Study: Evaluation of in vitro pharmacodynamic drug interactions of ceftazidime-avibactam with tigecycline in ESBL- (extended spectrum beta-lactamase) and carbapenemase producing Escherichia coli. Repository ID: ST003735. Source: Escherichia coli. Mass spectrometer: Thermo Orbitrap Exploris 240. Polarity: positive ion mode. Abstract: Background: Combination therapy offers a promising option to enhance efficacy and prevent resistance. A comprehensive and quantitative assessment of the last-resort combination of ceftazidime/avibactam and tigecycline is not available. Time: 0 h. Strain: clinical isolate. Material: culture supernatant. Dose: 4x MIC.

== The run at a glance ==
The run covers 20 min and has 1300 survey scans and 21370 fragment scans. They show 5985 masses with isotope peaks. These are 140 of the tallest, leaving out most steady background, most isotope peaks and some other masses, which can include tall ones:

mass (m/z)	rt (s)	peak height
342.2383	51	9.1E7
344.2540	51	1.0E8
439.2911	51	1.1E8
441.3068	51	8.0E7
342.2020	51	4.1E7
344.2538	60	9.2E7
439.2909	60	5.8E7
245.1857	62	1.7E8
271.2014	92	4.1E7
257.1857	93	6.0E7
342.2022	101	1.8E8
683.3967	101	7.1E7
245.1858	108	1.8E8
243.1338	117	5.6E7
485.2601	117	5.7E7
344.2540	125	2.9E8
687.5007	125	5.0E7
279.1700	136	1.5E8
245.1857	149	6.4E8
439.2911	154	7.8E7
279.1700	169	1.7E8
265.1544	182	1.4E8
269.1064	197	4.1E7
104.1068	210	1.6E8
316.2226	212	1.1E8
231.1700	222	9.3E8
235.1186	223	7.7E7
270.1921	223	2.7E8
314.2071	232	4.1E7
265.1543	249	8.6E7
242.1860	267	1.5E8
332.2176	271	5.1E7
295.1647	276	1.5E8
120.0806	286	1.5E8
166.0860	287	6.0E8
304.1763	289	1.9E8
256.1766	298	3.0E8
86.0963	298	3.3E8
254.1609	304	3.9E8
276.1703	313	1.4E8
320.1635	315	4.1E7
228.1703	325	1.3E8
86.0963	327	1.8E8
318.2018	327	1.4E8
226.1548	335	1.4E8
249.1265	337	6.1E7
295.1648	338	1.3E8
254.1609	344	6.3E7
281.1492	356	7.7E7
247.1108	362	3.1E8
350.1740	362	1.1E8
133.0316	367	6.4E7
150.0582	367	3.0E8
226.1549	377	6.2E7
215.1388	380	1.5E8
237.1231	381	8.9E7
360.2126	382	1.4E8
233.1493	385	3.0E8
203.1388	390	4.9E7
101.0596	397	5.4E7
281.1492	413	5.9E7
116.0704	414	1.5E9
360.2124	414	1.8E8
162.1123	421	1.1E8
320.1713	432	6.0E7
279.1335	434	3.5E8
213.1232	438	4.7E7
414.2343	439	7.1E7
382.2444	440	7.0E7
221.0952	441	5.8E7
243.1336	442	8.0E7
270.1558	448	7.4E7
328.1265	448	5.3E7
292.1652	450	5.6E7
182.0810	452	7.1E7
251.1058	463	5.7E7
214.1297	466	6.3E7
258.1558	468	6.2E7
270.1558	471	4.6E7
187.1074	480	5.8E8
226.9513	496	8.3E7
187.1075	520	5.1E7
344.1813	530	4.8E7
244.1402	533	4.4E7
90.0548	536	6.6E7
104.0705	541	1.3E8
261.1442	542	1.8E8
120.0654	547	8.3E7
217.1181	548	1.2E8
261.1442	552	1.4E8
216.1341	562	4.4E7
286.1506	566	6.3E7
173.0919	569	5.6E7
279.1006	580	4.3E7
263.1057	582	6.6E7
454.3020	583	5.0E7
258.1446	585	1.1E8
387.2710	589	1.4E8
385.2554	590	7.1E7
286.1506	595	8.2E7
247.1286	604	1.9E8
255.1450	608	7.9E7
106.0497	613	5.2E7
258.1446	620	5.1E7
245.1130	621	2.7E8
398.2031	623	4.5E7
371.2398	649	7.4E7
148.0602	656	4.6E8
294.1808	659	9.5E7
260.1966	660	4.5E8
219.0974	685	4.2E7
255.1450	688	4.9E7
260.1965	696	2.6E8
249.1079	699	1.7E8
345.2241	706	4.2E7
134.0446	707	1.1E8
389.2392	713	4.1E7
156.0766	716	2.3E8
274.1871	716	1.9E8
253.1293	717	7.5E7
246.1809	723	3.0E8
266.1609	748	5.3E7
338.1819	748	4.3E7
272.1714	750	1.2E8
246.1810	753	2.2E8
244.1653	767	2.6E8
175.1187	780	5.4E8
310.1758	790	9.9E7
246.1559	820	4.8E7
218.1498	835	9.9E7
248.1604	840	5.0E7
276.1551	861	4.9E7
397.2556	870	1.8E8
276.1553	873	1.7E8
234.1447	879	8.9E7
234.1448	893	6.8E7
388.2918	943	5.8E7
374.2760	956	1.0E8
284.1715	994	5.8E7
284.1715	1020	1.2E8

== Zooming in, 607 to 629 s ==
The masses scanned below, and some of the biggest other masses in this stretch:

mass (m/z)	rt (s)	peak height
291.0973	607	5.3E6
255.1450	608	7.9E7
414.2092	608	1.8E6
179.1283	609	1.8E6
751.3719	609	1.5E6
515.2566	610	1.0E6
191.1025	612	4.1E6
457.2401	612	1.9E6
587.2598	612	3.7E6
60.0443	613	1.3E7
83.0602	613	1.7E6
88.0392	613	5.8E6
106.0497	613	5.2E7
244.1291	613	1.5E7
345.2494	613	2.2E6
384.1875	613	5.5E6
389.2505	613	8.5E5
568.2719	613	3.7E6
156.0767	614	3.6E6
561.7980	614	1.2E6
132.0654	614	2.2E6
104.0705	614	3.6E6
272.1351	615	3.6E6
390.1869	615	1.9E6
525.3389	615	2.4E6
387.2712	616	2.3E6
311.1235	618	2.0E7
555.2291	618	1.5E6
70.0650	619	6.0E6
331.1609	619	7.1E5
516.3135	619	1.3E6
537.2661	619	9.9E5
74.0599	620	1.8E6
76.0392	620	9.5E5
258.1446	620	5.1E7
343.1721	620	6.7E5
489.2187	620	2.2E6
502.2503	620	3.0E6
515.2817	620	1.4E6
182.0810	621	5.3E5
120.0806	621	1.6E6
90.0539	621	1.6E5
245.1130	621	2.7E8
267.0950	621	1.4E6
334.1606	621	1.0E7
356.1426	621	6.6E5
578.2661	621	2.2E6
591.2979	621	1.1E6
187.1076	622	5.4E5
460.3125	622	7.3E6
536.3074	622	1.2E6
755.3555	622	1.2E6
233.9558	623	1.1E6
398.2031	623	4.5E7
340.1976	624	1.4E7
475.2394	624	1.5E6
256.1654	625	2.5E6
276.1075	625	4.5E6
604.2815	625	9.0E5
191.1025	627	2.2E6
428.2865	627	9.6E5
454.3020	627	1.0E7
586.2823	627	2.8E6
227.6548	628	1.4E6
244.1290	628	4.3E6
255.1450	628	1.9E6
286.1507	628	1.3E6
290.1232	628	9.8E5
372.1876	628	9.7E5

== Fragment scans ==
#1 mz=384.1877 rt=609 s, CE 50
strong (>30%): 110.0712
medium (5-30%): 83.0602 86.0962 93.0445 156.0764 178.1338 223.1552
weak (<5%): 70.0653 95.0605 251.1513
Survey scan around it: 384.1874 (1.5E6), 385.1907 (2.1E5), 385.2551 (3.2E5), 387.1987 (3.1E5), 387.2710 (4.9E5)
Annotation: [M+H]+ of C16H25N5O6; a weak lead is CC(C)CC(NC(=O)C(N)Cc1cnc[nH]1)C(=O)NC(CC(=O)O)C(=O)O or something close to it. Confidence 0.52. Class: Polypeptides.
Assigned peaks: 223.1552 C11H19N4O+ | 178.1338 C10H16N3+ | 156.0764 C6H10N3O2+ | 110.0712 C5H8N3+ | 95.0605 C5H7N2+ | 93.0445 C5H5N2+ | 86.0962 C5H12N+ | 83.0602 C4H7N2+ | 70.0653 C4H8N+
Chance of each structure for C16H25N5O6 [M+H]+: CC(C)CC(NC(=O)C(N)Cc1cnc[nH]1)C(=O)NC(CC(=O)O)C(=O)O, p=11% | CCC(C)C(NC(=O)C(N)Cc1cnc[nH]1)C(=O)NC(CC(=O)O)C(=O)O, p=6% | something else, p=83%

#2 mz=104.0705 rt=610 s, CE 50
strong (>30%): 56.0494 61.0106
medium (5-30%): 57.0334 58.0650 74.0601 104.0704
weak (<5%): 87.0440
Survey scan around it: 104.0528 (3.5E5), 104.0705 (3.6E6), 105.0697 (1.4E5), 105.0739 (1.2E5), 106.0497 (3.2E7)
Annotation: Ion C4H10NO2+, likely [M+H]+ of C4H9NO2; structure open. Confidence 0.86.
Assigned peaks: 104.0704 C4H10NO2+ (precursor) | 87.0440 C4H7O2+ | 74.0601 C3H8NO+ | 58.0650 C3H8N+ | 57.0334 C3H5O+ | 56.0494 C3H6N+
Chance of each structure for C4H9NO2 [M+H]+: (3-aminooxetan-3-yl)methanol, NC1(CO)COC1, p=11% | something else, p=89%

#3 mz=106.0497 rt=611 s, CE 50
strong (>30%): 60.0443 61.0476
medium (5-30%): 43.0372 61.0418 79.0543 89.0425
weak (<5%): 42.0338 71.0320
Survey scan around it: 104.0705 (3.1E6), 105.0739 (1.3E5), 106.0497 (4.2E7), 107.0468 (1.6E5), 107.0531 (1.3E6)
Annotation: Ion formula C3H8NO3+; adduct and structure open. Some main peaks are unassigned, so the spectrum may be mixed.

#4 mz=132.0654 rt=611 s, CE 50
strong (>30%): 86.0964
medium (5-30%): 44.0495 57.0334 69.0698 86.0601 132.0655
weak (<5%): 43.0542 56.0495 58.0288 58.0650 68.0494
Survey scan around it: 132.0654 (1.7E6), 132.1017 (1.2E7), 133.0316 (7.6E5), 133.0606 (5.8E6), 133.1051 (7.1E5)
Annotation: Ion formula C5H10NO3+; adduct and structure open. Some main peaks are unassigned, so the spectrum may be mixed. The spectrum may be mixed.

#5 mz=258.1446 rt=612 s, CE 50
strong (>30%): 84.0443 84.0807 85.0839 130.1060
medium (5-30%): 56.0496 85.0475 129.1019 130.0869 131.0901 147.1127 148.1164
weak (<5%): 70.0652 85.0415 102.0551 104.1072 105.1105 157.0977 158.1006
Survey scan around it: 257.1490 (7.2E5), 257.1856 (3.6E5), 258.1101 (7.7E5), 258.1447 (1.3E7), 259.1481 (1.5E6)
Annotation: Ion formula probably C11H20N3O4+. Confidence 0.65.
Assigned peaks: 157.0977 C7H13N2O2+ | 147.1127 C6H15N2O2+ | 130.0869 C6H12NO2+ | 129.1019 C6H13N2O+ | 102.0551 C4H8NO2+ | 84.0807 C5H10N+ | 84.0443 C4H6NO+ | 56.0496 C3H6N+
Chance of each structure: PyroGlu-Lys, NCCCCC(NC(=O)C1CCC(=O)N1)C(=O)O as [M+H]+, p=16% | H-Glu-Lys-OH, NCCCCC(NC(=O)C(N)CCC(=O)O)C(=O)O as [M+H-H2O]+, p=4% | something else, p=80%

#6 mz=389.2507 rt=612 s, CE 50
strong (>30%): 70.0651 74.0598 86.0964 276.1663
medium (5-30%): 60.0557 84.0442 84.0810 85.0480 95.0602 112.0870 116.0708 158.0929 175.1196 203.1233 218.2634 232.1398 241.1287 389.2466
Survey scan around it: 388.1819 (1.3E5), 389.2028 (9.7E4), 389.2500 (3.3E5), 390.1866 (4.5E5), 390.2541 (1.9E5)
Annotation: By mass alone: 116.0708 C5H10NO2+, 112.0870 C5H10N3+, 95.0602 C5H7N2+, 86.0964 C5H12N+, 84.0810 C5H10N+, 84.0442 C4H6NO+, 74.0598 C3H8NO+, 70.0651 C4H8N+.

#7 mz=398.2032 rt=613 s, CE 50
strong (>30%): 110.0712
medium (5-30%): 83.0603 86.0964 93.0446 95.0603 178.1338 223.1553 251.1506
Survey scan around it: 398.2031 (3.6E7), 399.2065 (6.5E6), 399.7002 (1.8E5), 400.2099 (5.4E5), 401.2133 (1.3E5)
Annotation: [M+H]+ of C17H27N5O6; a weak lead is CCC(C)C(NC(=O)C(N)Cc1cnc[nH]1)C(=O)NC(CCC(=O)O)C(=O)O or something close to it. Confidence 0.52. Class: Polypeptides.
Assigned peaks: 251.1506 C12H19N4O2+ | 223.1553 C11H19N4O+ | 178.1338 C10H16N3+ | 110.0712 C5H8N3+ | 95.0603 C5H7N2+ | 93.0446 C5H5N2+ | 86.0964 C5H12N+ | 83.0603 C4H7N2+
Chance of each structure for C17H27N5O6 [M+H]+: CCC(C)C(NC(=O)C(N)Cc1cnc[nH]1)C(=O)NC(CCC(=O)O)C(=O)O, p=40% | CC(C)CC(NC(=O)C(N)Cc1cnc[nH]1)C(=O)NC(CCC(=O)O)C(=O)O, p=8% | something else, p=52%

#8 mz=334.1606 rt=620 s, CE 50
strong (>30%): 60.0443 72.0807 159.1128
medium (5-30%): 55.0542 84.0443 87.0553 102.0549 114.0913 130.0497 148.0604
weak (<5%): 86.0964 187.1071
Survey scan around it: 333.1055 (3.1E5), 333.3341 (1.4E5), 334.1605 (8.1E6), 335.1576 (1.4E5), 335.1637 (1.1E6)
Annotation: [M+H]+ of C13H23N3O7; a weak lead is Ser-Val-Glu, CC(C)C(NC(=O)C(N)CO)C(=O)NC(CCC(=O)O)C(=O)O or something close to it. Confidence 0.58. Class: Polypeptides.
Assigned peaks: 187.1071 C8H15N2O3+ | 159.1128 C7H15N2O2+ | 148.0604 C5H10NO4+ | 130.0497 C5H8NO3+ | 114.0913 C6H12NO+ | 102.0549 C4H8NO2+ | 87.0553 C3H7N2O+ | 86.0964 C5H12N+ | 84.0443 C4H6NO+ | 72.0807 C4H10N+ | 60.0443 C2H6NO+ | 55.0542 C4H7+

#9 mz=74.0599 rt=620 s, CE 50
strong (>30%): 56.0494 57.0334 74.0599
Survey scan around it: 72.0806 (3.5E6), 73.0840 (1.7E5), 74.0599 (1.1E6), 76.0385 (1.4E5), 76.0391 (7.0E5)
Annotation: Ion C3H8NO+, likely [M+H]+ of C3H7NO; structure open. Confidence 0.89.
Assigned peaks: 74.0599 C3H8NO+ (precursor) | 57.0334 C3H5O+ | 56.0494 C3H6N+
Chance of each structure for C3H7NO [M+H]+: Aminoacetone, CC(=O)CN, p=39% | Propanamide, CCC(N)=O, p=9% | 2-aminoprop-2-en-1-ol, C=C(N)CO, p=3% | something else, p=49%

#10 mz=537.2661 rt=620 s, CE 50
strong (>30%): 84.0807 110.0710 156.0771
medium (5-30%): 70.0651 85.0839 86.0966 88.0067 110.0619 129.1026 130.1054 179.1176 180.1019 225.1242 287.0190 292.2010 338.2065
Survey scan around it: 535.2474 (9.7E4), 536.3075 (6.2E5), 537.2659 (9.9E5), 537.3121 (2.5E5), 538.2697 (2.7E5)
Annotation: By mass alone: 156.0771 C6H10N3O2+, 129.1026 C6H13N2O+, 110.0710 C5H8N3+, 86.0966 C5H12N+, 84.0807 C5H10N+, 70.0651 C4H8N+.

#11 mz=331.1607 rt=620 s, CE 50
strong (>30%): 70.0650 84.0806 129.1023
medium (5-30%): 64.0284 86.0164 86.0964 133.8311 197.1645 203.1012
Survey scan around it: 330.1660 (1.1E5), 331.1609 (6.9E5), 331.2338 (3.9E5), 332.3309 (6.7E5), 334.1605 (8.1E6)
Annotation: Ion C13H23N4O6+, likely [M+H]+ of C13H22N4O6; structure open. Confidence 0.86.
Assigned peaks: 197.1645 C11H21N2O+ | 129.1023 C6H13N2O+ | 86.0964 C5H12N+ | 84.0806 C5H10N+ | 70.0650 C4H8N+

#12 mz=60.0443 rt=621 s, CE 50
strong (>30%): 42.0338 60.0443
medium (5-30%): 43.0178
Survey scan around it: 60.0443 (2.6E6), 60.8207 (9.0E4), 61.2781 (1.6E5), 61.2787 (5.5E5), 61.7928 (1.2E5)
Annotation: Elutes with scan 3, whose fragments include this mass, so it may be a piece formed before the scan. Without that clue: Ion formula C2H6NO+; adduct and structure open. Possibly formed in the source. Confidence 0.99.
Assigned peaks: 60.0443 C2H6NO+ (precursor) | 43.0178 C2H3O+ | 42.0338 C2H4N+

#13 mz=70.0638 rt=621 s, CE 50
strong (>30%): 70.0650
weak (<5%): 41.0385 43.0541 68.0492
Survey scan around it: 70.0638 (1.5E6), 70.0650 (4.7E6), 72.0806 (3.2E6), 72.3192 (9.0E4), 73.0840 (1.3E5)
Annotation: Ion formula probably C4H8N+. Confidence 0.88.
Assigned peaks: 70.0650 C4H8N+ (precursor) | 43.0541 C3H7+ | 41.0385 C3H5+

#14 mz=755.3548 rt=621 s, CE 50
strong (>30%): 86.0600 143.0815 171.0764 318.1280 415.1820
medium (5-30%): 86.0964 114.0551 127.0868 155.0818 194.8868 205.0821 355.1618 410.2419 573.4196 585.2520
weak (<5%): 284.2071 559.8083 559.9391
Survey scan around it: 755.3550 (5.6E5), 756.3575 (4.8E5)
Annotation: By mass alone: 171.0764 C7H11N2O3+, 155.0818 C7H11N2O2+, 143.0815 C6H11N2O2+, 127.0868 C6H11N2O+, 114.0551 C5H8NO2+, 86.0964 C5H12N+, 86.0600 C4H8NO+.

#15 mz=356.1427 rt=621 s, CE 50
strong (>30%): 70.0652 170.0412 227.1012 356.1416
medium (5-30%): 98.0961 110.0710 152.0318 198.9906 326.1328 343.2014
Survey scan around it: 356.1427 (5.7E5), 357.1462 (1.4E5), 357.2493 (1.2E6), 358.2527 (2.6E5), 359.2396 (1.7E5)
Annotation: Appears at about the same time as scan 8, and together they fit one molecule, C13H23N3O7, as [M+H]+ there and [M+Na]+ here. The ion is then C13H23N3NaO7+.
Assigned peaks: 356.1416 C13H23N3NaO7+ (precursor) | 326.1328 C12H21N3NaO6+ | 152.0318 C5H7NNaO3+ | 110.0710 C5H8N3+ | 98.0961 C6H12N+ | 70.0652 C4H8N+

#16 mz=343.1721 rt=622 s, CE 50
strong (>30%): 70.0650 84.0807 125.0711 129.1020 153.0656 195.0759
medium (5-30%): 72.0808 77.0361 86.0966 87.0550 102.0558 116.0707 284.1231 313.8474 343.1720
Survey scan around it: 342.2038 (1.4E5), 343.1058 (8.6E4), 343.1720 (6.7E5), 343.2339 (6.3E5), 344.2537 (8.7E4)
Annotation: Ion formula probably C13H23N6O5+. This spectrum alone may not be enough to confirm it. Confidence 0.78. The spectrum may be mixed.
Assigned peaks: 343.1720 C13H23N6O5+ (precursor) | 284.1231 C12H18N3O5+ | 195.0759 C9H11N2O3+ | 153.0656 C7H9N2O2+ | 129.1020 C6H13N2O+ | 125.0711 C6H9N2O+ | 116.0707 C5H10NO2+ | 102.0558 C4H8NO2+ | 87.0550 C3H7N2O+ | 86.0966 C5H12N+ | 84.0807 C5H10N+ | 72.0808 C4H10N+ | 70.0650 C4H8N+

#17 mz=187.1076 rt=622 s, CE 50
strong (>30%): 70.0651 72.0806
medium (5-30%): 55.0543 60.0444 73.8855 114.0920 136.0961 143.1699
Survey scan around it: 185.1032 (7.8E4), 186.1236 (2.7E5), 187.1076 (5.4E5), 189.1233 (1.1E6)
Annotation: [M+H]+ of C8H14N2O3; a weak lead is Alanyl-proline, CC(N)C(=O)N1CCCC1C(=O)O or something close to it. Confidence 0.59. Class: Carboxylic acids and derivatives.
Assigned peaks: 114.0920 C6H12NO+ | 72.0806 C4H10N+ | 70.0651 C4H8N+ | 60.0444 C2H6NO+ | 55.0543 C4H7+

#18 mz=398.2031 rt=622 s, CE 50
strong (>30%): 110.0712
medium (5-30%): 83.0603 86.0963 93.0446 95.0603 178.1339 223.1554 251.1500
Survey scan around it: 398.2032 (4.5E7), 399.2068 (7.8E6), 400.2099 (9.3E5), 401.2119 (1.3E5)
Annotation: [M+H]+ of C17H27N5O6; a weak lead is CCC(C)C(NC(=O)C(N)Cc1cnc[nH]1)C(=O)NC(CCC(=O)O)C(=O)O or something close to it. Confidence 0.52. Class: Polypeptides.
Assigned peaks: 251.1500 C12H19N4O2+ | 223.1554 C11H19N4O+ | 178.1339 C10H16N3+ | 110.0712 C5H8N3+ | 95.0603 C5H7N2+ | 93.0446 C5H5N2+ | 86.0963 C5H12N+ | 83.0603 C4H7N2+
Chance of each structure for C17H27N5O6 [M+H]+: CCC(C)C(NC(=O)C(N)Cc1cnc[nH]1)C(=O)NC(CCC(=O)O)C(=O)O, p=40% | CC(C)CC(NC(=O)C(N)Cc1cnc[nH]1)C(=O)NC(CCC(=O)O)C(=O)O, p=8% | something else, p=52%

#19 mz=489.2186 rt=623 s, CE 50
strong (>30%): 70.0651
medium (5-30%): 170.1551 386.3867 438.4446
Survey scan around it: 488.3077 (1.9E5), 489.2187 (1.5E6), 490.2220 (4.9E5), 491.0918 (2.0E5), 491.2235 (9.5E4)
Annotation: Ion C20H33N4O10+, likely [2M+H]+ of C10H16N2O5; structure open. Another ion of the same compound would help confirm this. Confidence 0.88.
Assigned peaks: 70.0651 C4H8N+

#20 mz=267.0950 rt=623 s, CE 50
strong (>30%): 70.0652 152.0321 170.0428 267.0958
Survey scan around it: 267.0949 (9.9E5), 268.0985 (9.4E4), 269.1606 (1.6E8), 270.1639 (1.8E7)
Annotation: Ion formula probably C10H16N2NaO5+. Confidence 0.75.
Assigned peaks: 267.0958 C10H16N2NaO5+ (precursor) | 170.0428 C5H9NNaO4+ | 152.0321 C5H7NNaO3+ | 70.0652 C4H8N+

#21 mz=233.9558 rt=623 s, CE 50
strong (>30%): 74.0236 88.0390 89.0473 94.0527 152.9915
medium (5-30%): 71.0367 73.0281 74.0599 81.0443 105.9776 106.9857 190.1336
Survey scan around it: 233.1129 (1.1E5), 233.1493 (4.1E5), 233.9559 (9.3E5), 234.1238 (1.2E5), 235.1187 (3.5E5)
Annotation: Not annotated.

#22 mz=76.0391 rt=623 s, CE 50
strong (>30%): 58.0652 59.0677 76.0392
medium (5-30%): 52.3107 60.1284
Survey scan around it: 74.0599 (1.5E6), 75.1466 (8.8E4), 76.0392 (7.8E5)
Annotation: Ion formula probably C2H6NO2+.

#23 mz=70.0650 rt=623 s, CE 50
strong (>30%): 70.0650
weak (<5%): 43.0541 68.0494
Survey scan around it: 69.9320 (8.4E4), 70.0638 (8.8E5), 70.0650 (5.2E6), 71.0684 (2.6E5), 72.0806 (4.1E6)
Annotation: Ion formula C4H8N+; adduct and structure open. Possibly formed in the source. Confidence 0.99.
Assigned peaks: 70.0650 C4H8N+ (precursor) | 43.0541 C3H7+

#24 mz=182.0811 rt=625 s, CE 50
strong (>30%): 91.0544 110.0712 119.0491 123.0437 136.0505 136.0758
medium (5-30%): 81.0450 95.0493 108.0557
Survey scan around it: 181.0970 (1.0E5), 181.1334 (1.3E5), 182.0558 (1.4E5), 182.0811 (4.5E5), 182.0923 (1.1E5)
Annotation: [M+H]+ of C9H11NO3; best candidate, uncertain: Tyrosine, NC(Cc1ccc(O)cc1)C(=O)O. Confidence 0.68.
Assigned peaks: 136.0758 C8H10NO+ | 123.0437 C7H7O2+ | 119.0491 C8H7O+ | 95.0493 C6H7O+ | 91.0544 C7H7+
Chance of each structure for C9H11NO3 [M+H]+: Tyrosine, NC(Cc1ccc(O)cc1)C(=O)O, p=68% | something else, p=32%

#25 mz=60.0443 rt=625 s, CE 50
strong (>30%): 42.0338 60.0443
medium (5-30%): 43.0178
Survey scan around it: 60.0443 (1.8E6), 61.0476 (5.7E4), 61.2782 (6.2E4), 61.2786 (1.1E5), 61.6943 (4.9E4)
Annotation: This mass peaks at the same time as that of scan 3, whose fragments include this mass, so it may be a piece formed before the scan. Without that clue: Ion formula C2H6NO+; adduct and structure open. Possibly formed in the source. Confidence 0.99.
Assigned peaks: 60.0443 C2H6NO+ (precursor) | 43.0178 C2H3O+ | 42.0338 C2H4N+

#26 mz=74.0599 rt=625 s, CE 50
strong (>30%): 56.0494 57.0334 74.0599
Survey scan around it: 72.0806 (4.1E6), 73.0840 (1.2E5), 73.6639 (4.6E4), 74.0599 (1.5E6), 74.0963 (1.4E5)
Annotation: Ion C3H8NO+, likely [M+H]+ of C3H7NO; structure open. Confidence 0.89.
Assigned peaks: 74.0599 C3H8NO+ (precursor) | 57.0334 C3H5O+ | 56.0494 C3H6N+
Chance of each structure for C3H7NO [M+H]+: Aminoacetone, CC(=O)CN, p=39% | Propanamide, CCC(N)=O, p=9% | 2-aminoprop-2-en-1-ol, C=C(N)CO, p=3% | something else, p=49%

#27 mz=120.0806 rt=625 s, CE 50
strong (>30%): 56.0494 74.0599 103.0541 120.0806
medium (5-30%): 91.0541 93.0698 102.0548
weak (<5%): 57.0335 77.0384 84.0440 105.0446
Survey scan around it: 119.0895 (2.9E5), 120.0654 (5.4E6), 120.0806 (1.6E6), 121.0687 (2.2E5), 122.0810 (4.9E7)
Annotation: Ion formula C8H10N+; adduct and structure open. Possibly formed in the source. Confidence 1.00. The spectrum may be mixed.
Assigned peaks: 120.0806 C8H10N+ (precursor) | 103.0541 C8H7+ | 93.0698 C7H9+ | 91.0541 C7H7+ | 77.0384 C6H5+ | 56.0494 C3H6N+

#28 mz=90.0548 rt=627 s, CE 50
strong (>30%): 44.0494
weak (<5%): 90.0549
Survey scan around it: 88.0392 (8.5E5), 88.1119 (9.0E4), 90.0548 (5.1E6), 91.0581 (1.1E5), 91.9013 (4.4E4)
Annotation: Ion formula C3H8NO2+; adduct and structure open. Possibly formed in the source. Confidence 1.00.
Assigned peaks: 90.0549 C3H8NO2+ (precursor) | 44.0494 C2H6N+

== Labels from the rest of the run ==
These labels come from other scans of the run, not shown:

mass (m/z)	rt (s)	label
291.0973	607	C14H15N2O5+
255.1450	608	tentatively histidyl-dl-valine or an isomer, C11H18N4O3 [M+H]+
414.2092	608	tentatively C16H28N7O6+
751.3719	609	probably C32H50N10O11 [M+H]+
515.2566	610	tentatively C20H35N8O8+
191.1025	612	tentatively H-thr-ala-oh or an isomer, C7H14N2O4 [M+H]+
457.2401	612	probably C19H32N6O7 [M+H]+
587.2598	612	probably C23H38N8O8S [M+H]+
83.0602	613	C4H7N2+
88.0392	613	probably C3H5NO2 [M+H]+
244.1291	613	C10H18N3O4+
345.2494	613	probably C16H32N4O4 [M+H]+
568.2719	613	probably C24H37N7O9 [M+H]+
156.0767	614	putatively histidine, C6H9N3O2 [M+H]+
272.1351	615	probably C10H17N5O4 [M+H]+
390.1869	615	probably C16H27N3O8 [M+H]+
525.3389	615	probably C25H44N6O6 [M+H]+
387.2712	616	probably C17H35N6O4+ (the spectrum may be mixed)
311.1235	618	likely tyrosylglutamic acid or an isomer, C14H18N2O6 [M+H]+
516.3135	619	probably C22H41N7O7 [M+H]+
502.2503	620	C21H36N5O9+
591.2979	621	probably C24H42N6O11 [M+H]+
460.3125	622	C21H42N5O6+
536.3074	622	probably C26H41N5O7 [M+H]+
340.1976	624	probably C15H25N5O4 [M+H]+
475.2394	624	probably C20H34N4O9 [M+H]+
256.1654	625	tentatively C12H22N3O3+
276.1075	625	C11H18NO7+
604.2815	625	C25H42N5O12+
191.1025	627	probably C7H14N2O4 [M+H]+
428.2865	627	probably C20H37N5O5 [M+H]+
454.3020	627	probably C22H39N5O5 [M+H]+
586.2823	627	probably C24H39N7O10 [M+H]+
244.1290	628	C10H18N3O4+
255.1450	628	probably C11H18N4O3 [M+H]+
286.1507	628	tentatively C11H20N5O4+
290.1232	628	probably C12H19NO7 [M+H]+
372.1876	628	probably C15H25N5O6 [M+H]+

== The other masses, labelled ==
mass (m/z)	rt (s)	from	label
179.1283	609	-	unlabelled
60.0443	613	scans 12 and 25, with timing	C2H6NO+, probably an in-source fragment of the molecule that gives 106.0497 (C3H8NO3+)
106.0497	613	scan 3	probably C3H8NO3+ (the spectrum may be mixed)
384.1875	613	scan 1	tentatively CC(C)CC(NC(=O)C(N)Cc1cnc[nH]1)C(=O)NC(CC(=O)O)C(=O)O or an isomer, C16H25N5O6 [M+H]+
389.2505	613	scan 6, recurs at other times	unlabelled (perhaps background, or a peak's tail)
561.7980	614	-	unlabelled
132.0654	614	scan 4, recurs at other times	probably C5H10NO3+ (the spectrum may be mixed) (perhaps background, or a peak's tail)
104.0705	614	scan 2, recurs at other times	probably C4H9NO2 [M+H]+ (perhaps background, or a peak's tail)
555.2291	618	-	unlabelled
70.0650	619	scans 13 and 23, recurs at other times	tentatively C4H8N+ (perhaps background, or a peak's tail)
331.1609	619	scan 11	probably C13H22N4O6 [M+H]+
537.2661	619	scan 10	unlabelled
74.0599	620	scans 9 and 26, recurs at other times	probably C3H7NO [M+H]+ (perhaps background, or a peak's tail)
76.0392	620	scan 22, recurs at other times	tentatively C2H6NO2+ (perhaps background, or a peak's tail)
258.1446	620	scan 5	tentatively C11H20N3O4+
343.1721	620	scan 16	tentatively C13H23N6O5+ (the spectrum may be mixed)
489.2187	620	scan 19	probably C10H16N2O5 [2M+H]+
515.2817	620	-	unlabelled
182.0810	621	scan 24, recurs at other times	tentatively Tyrosine, C9H11NO3 [M+H]+ (perhaps background, or a peak's tail)
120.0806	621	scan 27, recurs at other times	C8H10N+ (the spectrum may be mixed) (perhaps background, or a peak's tail)
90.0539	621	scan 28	C3H8NO2+
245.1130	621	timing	probably [M+H]+ of the molecule that gives 489.2187 (C10H16N2O5)
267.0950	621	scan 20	tentatively C10H16N2NaO5+
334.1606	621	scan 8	tentatively Ser-Val-Glu or an isomer, C13H23N3O7 [M+H]+
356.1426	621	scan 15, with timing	probably [M+Na]+ of the molecule that gives 334.1606 (tentatively Ser-Val-Glu or an isomer)
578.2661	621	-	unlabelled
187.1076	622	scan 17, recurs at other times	tentatively Alanyl-proline or an isomer, C8H14N2O3 [M+H]+ (perhaps background, or a peak's tail)
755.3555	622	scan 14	unlabelled
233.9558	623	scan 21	unlabelled
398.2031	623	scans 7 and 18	tentatively CCC(C)C(NC(=O)C(N)Cc1cnc[nH]1)C(=O)NC(CCC(=O)O)C(=O)O or an isomer, C17H27N5O6 [M+H]+
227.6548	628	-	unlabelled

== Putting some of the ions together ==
- At 620 s, 2 masses probably come from one molecule, C10H16N2O5: 489.2187 [2M+H]+ and 245.1130 [M+H]+.
- At 621 s, 2 masses probably come from one molecule, tentatively Ser-Val-Glu or an isomer (C13H23N3O7): 334.1606 [M+H]+ and 356.1426 [M+Na]+.